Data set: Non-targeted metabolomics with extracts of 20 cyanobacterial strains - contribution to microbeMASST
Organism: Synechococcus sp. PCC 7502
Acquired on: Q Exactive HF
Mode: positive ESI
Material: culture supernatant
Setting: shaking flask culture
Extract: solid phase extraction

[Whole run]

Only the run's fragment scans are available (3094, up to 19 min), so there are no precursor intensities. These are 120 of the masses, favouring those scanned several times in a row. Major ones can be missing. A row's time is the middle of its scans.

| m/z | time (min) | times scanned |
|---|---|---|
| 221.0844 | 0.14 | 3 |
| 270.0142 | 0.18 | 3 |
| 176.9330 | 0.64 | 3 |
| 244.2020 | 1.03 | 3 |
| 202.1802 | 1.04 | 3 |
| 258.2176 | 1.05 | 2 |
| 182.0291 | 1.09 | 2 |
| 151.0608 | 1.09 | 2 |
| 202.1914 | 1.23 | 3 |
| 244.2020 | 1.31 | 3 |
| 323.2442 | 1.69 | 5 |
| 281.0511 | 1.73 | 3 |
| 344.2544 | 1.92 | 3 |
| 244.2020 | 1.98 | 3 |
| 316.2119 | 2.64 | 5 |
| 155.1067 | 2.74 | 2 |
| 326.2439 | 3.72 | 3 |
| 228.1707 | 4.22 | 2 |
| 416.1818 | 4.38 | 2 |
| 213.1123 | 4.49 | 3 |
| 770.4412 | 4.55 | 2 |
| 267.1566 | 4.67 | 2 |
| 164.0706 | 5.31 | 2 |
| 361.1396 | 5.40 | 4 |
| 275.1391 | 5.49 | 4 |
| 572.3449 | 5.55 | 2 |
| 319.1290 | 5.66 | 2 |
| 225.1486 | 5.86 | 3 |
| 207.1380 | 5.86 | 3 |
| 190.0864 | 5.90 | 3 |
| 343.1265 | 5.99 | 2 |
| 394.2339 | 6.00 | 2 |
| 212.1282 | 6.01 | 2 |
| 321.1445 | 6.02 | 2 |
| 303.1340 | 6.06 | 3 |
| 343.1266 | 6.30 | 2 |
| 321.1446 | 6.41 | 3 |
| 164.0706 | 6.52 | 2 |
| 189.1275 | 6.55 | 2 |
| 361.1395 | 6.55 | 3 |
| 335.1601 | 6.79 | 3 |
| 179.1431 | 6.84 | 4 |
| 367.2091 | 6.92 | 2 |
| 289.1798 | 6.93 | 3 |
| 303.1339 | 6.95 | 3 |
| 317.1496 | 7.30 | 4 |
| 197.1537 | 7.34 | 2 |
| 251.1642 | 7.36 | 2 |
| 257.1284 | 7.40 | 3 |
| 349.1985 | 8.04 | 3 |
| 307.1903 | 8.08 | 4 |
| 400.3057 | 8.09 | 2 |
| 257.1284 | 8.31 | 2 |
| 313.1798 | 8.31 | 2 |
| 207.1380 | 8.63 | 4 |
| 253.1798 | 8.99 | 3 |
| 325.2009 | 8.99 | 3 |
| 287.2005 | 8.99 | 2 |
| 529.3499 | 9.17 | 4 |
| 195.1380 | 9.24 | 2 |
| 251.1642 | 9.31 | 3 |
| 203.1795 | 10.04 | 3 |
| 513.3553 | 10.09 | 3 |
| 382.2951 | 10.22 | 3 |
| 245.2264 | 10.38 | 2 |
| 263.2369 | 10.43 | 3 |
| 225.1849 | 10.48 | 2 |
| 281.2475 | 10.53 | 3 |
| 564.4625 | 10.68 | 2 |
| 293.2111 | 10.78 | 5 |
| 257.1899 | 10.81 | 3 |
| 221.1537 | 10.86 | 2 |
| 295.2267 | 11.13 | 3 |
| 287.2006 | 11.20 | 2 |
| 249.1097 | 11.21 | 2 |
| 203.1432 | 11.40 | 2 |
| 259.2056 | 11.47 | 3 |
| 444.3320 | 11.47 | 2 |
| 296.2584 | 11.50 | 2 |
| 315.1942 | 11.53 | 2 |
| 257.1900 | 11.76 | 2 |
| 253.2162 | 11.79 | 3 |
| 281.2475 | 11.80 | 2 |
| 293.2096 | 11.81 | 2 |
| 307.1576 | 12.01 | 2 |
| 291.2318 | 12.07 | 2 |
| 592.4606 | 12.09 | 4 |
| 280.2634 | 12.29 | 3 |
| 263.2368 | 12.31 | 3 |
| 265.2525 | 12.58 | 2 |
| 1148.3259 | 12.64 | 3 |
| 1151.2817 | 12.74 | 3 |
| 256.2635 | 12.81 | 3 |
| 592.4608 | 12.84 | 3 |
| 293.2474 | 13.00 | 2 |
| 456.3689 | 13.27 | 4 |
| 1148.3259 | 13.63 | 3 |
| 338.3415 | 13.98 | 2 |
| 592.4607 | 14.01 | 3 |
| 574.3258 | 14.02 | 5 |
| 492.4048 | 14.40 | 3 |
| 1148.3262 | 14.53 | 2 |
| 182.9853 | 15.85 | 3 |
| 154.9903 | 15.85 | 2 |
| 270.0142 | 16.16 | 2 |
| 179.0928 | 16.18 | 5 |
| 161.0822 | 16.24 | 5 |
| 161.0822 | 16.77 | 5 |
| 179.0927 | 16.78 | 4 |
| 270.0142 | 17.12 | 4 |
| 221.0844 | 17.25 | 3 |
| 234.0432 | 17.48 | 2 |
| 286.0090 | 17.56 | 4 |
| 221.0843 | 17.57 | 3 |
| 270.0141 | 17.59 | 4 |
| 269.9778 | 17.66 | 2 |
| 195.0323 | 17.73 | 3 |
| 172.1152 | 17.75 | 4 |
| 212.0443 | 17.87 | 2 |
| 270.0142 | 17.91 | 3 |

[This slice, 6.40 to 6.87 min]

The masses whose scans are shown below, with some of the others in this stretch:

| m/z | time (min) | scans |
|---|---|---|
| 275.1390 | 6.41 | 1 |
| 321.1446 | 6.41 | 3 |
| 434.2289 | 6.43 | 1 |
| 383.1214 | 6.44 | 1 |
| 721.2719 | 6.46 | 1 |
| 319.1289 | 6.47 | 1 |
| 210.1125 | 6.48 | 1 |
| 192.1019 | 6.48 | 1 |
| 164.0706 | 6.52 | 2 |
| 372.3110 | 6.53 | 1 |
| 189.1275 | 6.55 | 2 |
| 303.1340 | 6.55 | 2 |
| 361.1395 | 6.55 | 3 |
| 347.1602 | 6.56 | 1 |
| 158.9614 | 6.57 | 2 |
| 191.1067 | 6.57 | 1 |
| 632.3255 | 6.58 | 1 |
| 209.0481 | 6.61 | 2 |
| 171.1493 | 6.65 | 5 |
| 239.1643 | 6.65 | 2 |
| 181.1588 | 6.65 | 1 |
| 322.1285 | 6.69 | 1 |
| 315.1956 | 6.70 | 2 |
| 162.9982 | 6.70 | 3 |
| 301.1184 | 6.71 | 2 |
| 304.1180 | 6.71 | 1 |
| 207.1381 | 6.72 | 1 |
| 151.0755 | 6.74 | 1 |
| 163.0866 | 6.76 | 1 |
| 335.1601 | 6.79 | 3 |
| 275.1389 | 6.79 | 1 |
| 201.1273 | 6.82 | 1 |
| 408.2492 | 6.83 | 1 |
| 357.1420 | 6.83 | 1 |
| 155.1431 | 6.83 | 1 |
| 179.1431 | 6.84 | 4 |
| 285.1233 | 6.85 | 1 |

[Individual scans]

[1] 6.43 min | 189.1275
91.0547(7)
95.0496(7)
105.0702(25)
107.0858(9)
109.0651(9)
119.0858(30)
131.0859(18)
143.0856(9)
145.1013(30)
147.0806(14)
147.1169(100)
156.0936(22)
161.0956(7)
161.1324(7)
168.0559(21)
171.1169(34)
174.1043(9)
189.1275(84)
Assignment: Ion formula C13H17O+; adduct and structure open.
Fragment ions:
  189.1275 = precursor
  171.1169 = C13H15+ (H2O lost)
  161.1324 = C12H17+ (CO lost)
  156.0936 = C12H12+•
  147.1169 = C11H15+ (C2H2O lost)
  147.0806 = C10H11O+ (C3H6 lost)
  145.1013 = C11H13+ (C2H4O lost)
  143.0856 = C11H11+ (C2H6O lost)
  131.0859 = C10H11+ (C3H6O lost)
  119.0858 = C9H11+ (C4H6O lost)
  109.0651 = C7H9O+ (C6H8 lost)
  107.0858 = C8H11+ (C5H6O lost)
  105.0702 = C8H9+ (C5H8O lost)
  95.0496 = C6H7O+ (C7H10 lost)
  91.0547 = C7H7+ (C6H10O lost)

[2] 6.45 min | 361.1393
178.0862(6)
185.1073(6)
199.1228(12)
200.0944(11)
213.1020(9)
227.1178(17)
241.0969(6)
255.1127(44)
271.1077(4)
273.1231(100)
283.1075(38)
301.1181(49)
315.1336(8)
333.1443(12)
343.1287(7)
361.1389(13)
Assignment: Likely formula C18H20N2O6 ([M+H]+, ion C18H21N2O6+).

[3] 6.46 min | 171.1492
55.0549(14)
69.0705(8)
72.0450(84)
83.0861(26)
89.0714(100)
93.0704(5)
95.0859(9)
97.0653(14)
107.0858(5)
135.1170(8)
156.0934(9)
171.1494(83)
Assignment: Likely formula C9H18N2O ([M+H]+, ion C9H19N2O+).
Chance of each structure for C9H18N2O [M+H]+:
  3-Cyclohexyl-1,1-dimethylurea, CN(C)C(=O)NC1CCCCC1 (48%)
  other (52%)
Fragment ions:
  171.1494 = precursor
  107.0858 = C8H11+
  97.0653 = C6H9O+ (C3H10N2 lost)
  95.0859 = C7H11+ (C2H8N2O lost)
  93.0704 = C7H9+
  89.0714 = C3H9N2O+ (C6H10 lost)
  83.0861 = C6H11+ (C3H8N2O lost)
  72.0450 = C3H6NO+ (C6H13N lost)
  69.0705 = C5H9+
  55.0549 = C4H7+

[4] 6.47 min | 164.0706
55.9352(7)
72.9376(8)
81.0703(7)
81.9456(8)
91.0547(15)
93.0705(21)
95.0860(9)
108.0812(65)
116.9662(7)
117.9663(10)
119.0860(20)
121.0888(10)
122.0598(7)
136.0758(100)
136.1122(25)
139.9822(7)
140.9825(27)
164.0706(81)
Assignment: Ion formula C9H10NO2+; adduct and structure open.
Fragment ions:
  164.0706 = precursor
  136.0758 = C8H10NO+ (CO lost)
  122.0598 = C7H8NO+ (C2H2O lost)
  108.0812 = C7H10N+ (C2O2 lost)
  93.0705 = C7H9+ (C2HNO2 lost)
  91.0547 = C7H7+ (C2H3NO2 lost)
  81.0703 = C6H9+ (C3HNO2 lost)

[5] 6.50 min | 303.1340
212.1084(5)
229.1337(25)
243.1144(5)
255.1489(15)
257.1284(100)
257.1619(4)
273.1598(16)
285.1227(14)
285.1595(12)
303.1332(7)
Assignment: Likely formula C16H18N2O4 ([M+H]+, ion C16H19N2O4+).
Chance of each structure for C16H18N2O4 [M+H]+:
  C=CC1=C(C)C(=CC2=C(C)C(CCC(=O)O)C(=O)N2)NC1=O (10%)
  CCC1=C(C)C(=O)NC1=CC1=NC(=O)C(CCC(=O)O)=C1C (in silico) (7%)
  other (83%)
Fragment ions:
  303.1332 = precursor
  257.1284 = C15H17N2O2+ (CH2O2 lost)
  243.1144 = C14H15N2O2+ (C2H4O2 lost)
  229.1337 = C14H17N2O+ (C2H2O3 lost)
  212.1084 = C14H14NO+ (C2H5NO3 lost)

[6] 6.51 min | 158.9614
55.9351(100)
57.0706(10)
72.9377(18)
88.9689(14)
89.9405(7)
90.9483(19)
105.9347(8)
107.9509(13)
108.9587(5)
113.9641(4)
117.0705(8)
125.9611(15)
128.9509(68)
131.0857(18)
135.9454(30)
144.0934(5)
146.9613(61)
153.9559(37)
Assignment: Likely salt cluster ion.

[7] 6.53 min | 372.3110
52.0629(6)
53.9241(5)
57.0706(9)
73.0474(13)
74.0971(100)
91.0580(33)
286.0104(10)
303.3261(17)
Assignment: Ion formula C21H42NO4+; adduct and structure open.
Fragment ions:
  74.0971 = C4H12N+
  57.0706 = C4H9+

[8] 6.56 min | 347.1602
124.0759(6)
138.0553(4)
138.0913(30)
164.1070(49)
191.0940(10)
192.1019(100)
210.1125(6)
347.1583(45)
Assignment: Likely formula C18H22N2O5 ([M+H]+, ion C18H23N2O5+).
Fragment ions:
  347.1583 = precursor
  210.1125 = C11H16NO3+
  192.1019 = C11H14NO2+
  164.1070 = C10H14NO+
  138.0913 = C8H12NO+
  138.0553 = C7H8NO2+
  124.0759 = C7H10NO+

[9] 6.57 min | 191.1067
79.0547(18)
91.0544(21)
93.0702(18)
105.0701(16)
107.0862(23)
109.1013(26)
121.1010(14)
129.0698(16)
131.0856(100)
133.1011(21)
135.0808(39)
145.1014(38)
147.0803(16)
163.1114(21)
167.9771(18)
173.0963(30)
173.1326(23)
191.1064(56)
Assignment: Ion formula C12H15O2+; adduct and structure open.
Fragment ions:
  191.1064 = precursor
  173.0963 = C12H13O+ (H2O lost)
  163.1114 = C11H15O+ (CO lost)
  147.0803 = C10H11O+ (C2H4O lost)
  145.1014 = C11H13+ (CH2O2 lost)
  135.0808 = C9H11O+ (C3H4O lost)
  133.1011 = C10H13+ (C2H2O2 lost)
  131.0856 = C10H11+ (C2H4O2 lost)
  129.0698 = C10H9+ (C2H6O2 lost)
  121.1010 = C9H13+ (C3H2O2 lost)
  109.1013 = C8H13+ (C4H2O2 lost)
  107.0862 = C8H11+ (C4H4O2 lost)
  105.0701 = C8H9+ (C4H6O2 lost)
  93.0702 = C7H9+ (C5H6O2 lost)
  91.0544 = C7H7+
  79.0547 = C6H7+

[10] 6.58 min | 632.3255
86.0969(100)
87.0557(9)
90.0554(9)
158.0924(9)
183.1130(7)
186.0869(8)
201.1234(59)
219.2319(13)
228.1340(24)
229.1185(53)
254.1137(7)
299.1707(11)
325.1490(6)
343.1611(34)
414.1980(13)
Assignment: Low-mass fragments fit 158.0924 C6H12N3O2+, 90.0554 C3H8NO2+, 87.0557 C3H7N2O+, 86.0969 C5H12N+. Often a marker: 86.0969 (leucine or isoleucine immonium); isomers are possible.

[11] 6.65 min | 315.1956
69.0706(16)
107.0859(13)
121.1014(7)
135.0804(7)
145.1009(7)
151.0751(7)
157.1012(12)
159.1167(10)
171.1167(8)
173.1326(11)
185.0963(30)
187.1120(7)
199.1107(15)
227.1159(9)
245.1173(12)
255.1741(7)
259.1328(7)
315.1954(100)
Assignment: Ion formula C20H27O3+; adduct and structure open.
Fragment ions:
  315.1954 = precursor
  259.1328 = C16H19O3+ (C4H8 lost)
  255.1741 = C18H23O+ (C2H4O2 lost)
  245.1173 = C15H17O3+ (C5H10 lost)
  187.1120 = C13H15O+
  185.0963 = C13H13O+
  173.1326 = C13H17+
  171.1167 = C13H15+
  159.1167 = C12H15+
  157.1012 = C12H13+
  151.0751 = C9H11O2+
  145.1009 = C11H13+
  135.0804 = C9H11O+
  121.1014 = C9H13+
  107.0859 = C8H11+
  69.0706 = C5H9+

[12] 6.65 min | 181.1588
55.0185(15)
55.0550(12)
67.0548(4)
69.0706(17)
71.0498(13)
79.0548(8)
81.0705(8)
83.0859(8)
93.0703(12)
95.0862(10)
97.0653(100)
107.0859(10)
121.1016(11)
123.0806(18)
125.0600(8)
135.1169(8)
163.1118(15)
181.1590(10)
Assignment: Ion formula C12H21O+; adduct and structure open.
Chance of each structure for C12H20O [M+H]+:
  2,4-Dodecadienal, CCCCCCCC=CC=CC=O (13%)
  dodeca-4,7-dien-6-one, CCCC=CC(=O)C=CCCCC (6%)
  other (81%)
Fragment ions:
  181.1590 = precursor
  135.1169 = C10H15+ (C2H6O lost)
  123.0806 = C8H11O+ (C4H10 lost)
  121.1016 = C9H13+ (C3H8O lost)
  107.0859 = C8H11+ (C4H10O lost)
  97.0653 = C6H9O+ (C6H12 lost)
  95.0862 = C7H11+ (C5H10O lost)
  93.0703 = C7H9+ (C5H12O lost)
  83.0859 = C6H11+ (C6H10O lost)
  81.0705 = C6H9+
  79.0548 = C6H7+
  71.0498 = C4H7O+
  69.0706 = C5H9+
  67.0548 = C5H7+
  55.0550 = C4H7+
  55.0185 = C3H3O+

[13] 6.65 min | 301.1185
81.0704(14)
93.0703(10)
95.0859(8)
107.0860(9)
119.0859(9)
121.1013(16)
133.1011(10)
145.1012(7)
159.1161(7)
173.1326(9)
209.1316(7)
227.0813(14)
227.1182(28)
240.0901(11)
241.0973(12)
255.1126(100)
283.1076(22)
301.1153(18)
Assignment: Likely formula C16H16N2O4 ([M+H]+, ion C16H17N2O4+).
Fragment ions:
  283.1076 = C16H15N2O3+ (H2O lost)
  255.1126 = C15H15N2O2+ (CH2O2 lost)
  241.0973 = C14H13N2O2+ (C2H4O2 lost)
  240.0901 = C14H12N2O2+•
  227.1182 = C14H15N2O+ (C2H2O3 lost)
  227.0813 = C13H11N2O2+ (C3H6O2 lost)
  173.1326 = C13H17+
  145.1012 = C11H13+
  133.1011 = C10H13+
  121.1013 = C9H13+
  119.0859 = C9H11+
  107.0860 = C8H11+
  95.0859 = C7H11+
  93.0703 = C7H9+
  81.0704 = C6H9+

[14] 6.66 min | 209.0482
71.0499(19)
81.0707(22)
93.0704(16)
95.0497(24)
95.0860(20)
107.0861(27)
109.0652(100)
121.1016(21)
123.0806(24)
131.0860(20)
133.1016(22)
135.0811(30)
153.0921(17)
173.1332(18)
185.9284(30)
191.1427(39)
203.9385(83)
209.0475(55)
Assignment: Likely inorganic or metal-containing ion. A better scan would help confirm this.

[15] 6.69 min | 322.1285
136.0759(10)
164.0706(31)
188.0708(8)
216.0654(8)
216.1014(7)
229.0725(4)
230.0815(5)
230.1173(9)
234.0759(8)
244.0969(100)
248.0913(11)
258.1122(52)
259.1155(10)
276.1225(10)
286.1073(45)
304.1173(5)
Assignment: Likely formula C16H19NO6 ([M+H]+, ion C16H20NO6+).
Fragment ions:
  286.1073 = C16H16NO4+ (2 H2O lost)
  244.0969 = C14H14NO3+ (C2H6O3 lost)
  234.0759 = C12H12NO4+ (C4H8O2 lost)
  230.1173 = C14H16NO2+ (C2H4O4 lost)
  230.0815 = C13H12NO3+ (C3H8O3 lost)
  216.0654 = C12H10NO3+
  188.0708 = C11H10NO2+
  164.0706 = C9H10NO2+
  136.0759 = C8H10NO+

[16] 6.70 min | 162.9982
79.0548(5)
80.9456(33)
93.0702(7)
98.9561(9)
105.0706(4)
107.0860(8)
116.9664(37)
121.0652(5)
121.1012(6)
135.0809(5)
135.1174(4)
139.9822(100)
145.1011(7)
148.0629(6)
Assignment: Likely inorganic or metal-containing ion.

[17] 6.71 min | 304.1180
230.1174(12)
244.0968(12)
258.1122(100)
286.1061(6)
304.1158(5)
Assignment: Elutes with scan 15, and together they fit one molecule, C16H19NO6, as [M+H]+ there and [M+H-H2O]+ here. That would make the ion C16H18NO5+.

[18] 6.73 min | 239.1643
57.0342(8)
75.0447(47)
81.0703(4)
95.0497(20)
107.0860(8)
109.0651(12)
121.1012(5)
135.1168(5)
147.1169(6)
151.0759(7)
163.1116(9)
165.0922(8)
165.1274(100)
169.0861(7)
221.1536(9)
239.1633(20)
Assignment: Ion formula C14H23O3+; adduct and structure open.
Fragment ions:
  239.1633 = precursor
  221.1536 = C14H21O2+ (H2O lost)
  169.0861 = C9H13O3+ (C5H10 lost)
  165.1274 = C11H17O+ (C3H6O2 lost)
  165.0922 = C10H13O2+ (C4H10O lost)
  163.1116 = C11H15O+ (C3H8O2 lost)
  151.0759 = C9H11O2+ (C5H12O lost)
  147.1169 = C11H15+ (C3H8O3 lost)
  135.1168 = C10H15+
  121.1012 = C9H13+
  109.0651 = C7H9O+
  107.0860 = C8H11+
  95.0497 = C6H7O+
  81.0703 = C6H9+
  75.0447 = C3H7O2+
  57.0342 = C3H5O+

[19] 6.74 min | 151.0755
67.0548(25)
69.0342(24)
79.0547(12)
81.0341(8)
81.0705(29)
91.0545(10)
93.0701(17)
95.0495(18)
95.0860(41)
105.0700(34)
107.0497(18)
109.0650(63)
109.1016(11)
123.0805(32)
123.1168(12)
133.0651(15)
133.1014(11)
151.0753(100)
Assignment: Ion formula C9H11O2+; adduct and structure open.
Fragment ions:
  151.0753 = precursor
  133.0651 = C9H9O+ (H2O lost)
  123.0805 = C8H11O+ (CO lost)
  109.0650 = C7H9O+ (C2H2O lost)
  107.0497 = C7H7O+ (C2H4O lost)
  105.0700 = C8H9+ (CH2O2 lost)
  95.0860 = C7H11+ (C2O2 lost)
  95.0495 = C6H7O+ (C3H4O lost)
  93.0701 = C7H9+ (C2H2O2 lost)
  91.0545 = C7H7+ (C2H4O2 lost)
  81.0705 = C6H9+ (C3H2O2 lost)
  81.0341 = C5H5O+ (C4H6O lost)
  79.0547 = C6H7+ (C3H4O2 lost)
  69.0342 = C4H5O+ (C5H6O lost)
  67.0548 = C5H7+ (C4H4O2 lost)

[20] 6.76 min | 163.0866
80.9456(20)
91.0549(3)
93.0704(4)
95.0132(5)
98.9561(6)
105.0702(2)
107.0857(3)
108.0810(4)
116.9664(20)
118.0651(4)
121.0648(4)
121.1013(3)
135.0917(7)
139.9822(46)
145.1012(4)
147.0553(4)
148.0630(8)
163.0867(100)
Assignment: Ion formula probably C9H11N2O+.

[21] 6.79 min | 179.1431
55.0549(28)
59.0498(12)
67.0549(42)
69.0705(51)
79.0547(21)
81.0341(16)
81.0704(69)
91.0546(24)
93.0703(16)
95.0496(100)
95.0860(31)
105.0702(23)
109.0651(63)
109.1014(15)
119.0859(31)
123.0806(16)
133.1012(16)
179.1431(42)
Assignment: Ion formula C12H19O+; adduct and structure open.
Fragment ions:
  179.1431 = precursor
  133.1012 = C10H13+ (C2H6O lost)
  123.0806 = C8H11O+ (C4H8 lost)
  119.0859 = C9H11+ (C3H8O lost)
  109.1014 = C8H13+ (C4H6O lost)
  109.0651 = C7H9O+ (C5H10 lost)
  105.0702 = C8H9+ (C4H10O lost)
  95.0860 = C7H11+ (C5H8O lost)
  95.0496 = C6H7O+ (C6H12 lost)
  93.0703 = C7H9+ (C5H10O lost)
  91.0546 = C7H7+ (C5H12O lost)
  81.0704 = C6H9+ (C6H10O lost)
  81.0341 = C5H5O+ (C7H14 lost)
  79.0547 = C6H7+
  69.0705 = C5H9+
  67.0549 = C5H7+
  59.0498 = C3H7O+
  55.0549 = C4H7+

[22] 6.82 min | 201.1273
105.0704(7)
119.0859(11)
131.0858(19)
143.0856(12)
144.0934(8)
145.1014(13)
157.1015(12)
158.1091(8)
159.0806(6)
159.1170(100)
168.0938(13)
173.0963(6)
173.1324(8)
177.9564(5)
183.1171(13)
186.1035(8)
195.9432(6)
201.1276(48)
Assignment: Ion formula C14H17O+; adduct and structure open.
Fragment ions:
  201.1276 = precursor
  183.1171 = C14H15+ (H2O lost)
  173.1324 = C13H17+ (CO lost)
  173.0963 = C12H13O+ (C2H4 lost)
  168.0938 = C13H12+•
  159.1170 = C12H15+ (C2H2O lost)
  159.0806 = C11H11O+ (C3H6 lost)
  157.1015 = C12H13+ (C2H4O lost)
  145.1014 = C11H13+ (C3H4O lost)
  143.0856 = C11H11+ (C3H6O lost)
  131.0858 = C10H11+ (C4H6O lost)
  119.0859 = C9H11+ (C5H6O lost)
  105.0704 = C8H9+ (C6H8O lost)

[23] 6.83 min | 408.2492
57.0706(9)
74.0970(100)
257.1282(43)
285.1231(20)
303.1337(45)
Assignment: Ion formula probably C21H34N3O5+. Another ion of the same compound would help confirm this.

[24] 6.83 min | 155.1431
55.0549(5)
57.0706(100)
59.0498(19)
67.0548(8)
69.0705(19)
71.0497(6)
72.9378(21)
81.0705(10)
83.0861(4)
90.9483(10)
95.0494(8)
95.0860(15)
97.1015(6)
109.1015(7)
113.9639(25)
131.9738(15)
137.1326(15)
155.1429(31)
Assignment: Likely formula C10H18O ([M+H]+, ion C10H19O+).
Fragment ions:
  155.1429 = precursor
  137.1326 = C10H17+ (H2O lost)
  109.1015 = C8H13+ (C2H6O lost)
  97.1015 = C7H13+ (C3H6O lost)
  95.0860 = C7H11+ (C3H8O lost)
  83.0861 = C6H11+ (C4H8O lost)
  81.0705 = C6H9+ (C4H10O lost)
  71.0497 = C4H7O+ (C6H12 lost)
  69.0705 = C5H9+ (C5H10O lost)
  67.0548 = C5H7+ (C5H12O lost)
  59.0498 = C3H7O+ (C7H12 lost)
  57.0706 = C4H9+ (C6H10O lost)
  55.0549 = C4H7+

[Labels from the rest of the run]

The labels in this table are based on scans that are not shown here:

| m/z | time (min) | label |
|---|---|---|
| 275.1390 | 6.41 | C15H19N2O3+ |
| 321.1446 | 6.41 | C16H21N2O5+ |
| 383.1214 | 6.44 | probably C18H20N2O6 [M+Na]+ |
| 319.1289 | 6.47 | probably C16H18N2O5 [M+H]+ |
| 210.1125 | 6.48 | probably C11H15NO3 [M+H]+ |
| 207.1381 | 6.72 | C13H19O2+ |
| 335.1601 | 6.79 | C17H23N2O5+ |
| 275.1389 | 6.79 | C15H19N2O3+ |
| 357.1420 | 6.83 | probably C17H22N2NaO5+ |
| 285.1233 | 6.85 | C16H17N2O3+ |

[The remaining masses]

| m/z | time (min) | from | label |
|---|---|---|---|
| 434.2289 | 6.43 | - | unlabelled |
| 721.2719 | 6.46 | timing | probably [2M+H]+ of the molecule that gives 383.1214 (C18H20N2O6) |
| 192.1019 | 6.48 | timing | probably [M+H-H2O]+ of the molecule that gives 210.1125 (C11H15NO3) |
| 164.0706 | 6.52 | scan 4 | C9H10NO2+ |
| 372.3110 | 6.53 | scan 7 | C21H42NO4+ |
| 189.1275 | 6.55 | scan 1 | C13H17O+ |
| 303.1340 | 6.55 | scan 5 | probably C16H18N2O4 [M+H]+ |
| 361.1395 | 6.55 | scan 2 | probably C18H20N2O6 [M+H]+ |
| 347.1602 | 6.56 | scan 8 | probably C18H22N2O5 [M+H]+ |
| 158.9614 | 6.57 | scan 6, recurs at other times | probably a salt cluster ion (perhaps background, or a peak's tail) |
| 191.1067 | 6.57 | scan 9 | C12H15O2+ |
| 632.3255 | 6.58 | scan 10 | unlabelled |
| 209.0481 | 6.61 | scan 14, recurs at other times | probably an inorganic or metal-containing ion (perhaps background, or a peak's tail) |
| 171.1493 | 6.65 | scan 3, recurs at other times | probably C9H18N2O [M+H]+ (perhaps background, or a peak's tail) |
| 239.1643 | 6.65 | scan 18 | C14H23O3+ |
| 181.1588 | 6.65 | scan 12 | C12H21O+ |
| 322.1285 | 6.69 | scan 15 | probably C16H19NO6 [M+H]+ |
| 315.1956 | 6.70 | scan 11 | C20H27O3+ |
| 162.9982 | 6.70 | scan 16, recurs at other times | probably an inorganic or metal-containing ion (perhaps background, or a peak's tail) |
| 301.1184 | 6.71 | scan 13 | probably C16H16N2O4 [M+H]+ |
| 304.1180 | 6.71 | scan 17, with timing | probably [M+H-H2O]+ of the molecule that gives 322.1285 (C16H19NO6) |
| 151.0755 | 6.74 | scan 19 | C9H11O2+ |
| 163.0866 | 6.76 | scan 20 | tentatively C9H11N2O+ |
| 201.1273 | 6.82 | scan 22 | C14H17O+ |
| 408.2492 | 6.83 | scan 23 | tentatively C21H34N3O5+ |
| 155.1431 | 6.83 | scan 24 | probably C10H18O [M+H]+ |
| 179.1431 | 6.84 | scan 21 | C12H19O+ |

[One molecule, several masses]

- At 6.44 min, 2 masses probably come from one molecule, C18H20N2O6: 383.1214 [M+Na]+ and 721.2719 [2M+H]+.
- At 6.48 min, 2 masses probably come from one molecule, C11H15NO3: 210.1125 [M+H]+ and 192.1019 [M+H-H2O]+.
- At 6.69 min, 2 masses probably come from one molecule, C16H19NO6: 322.1285 [M+H]+ and 304.1180 [M+H-H2O]+.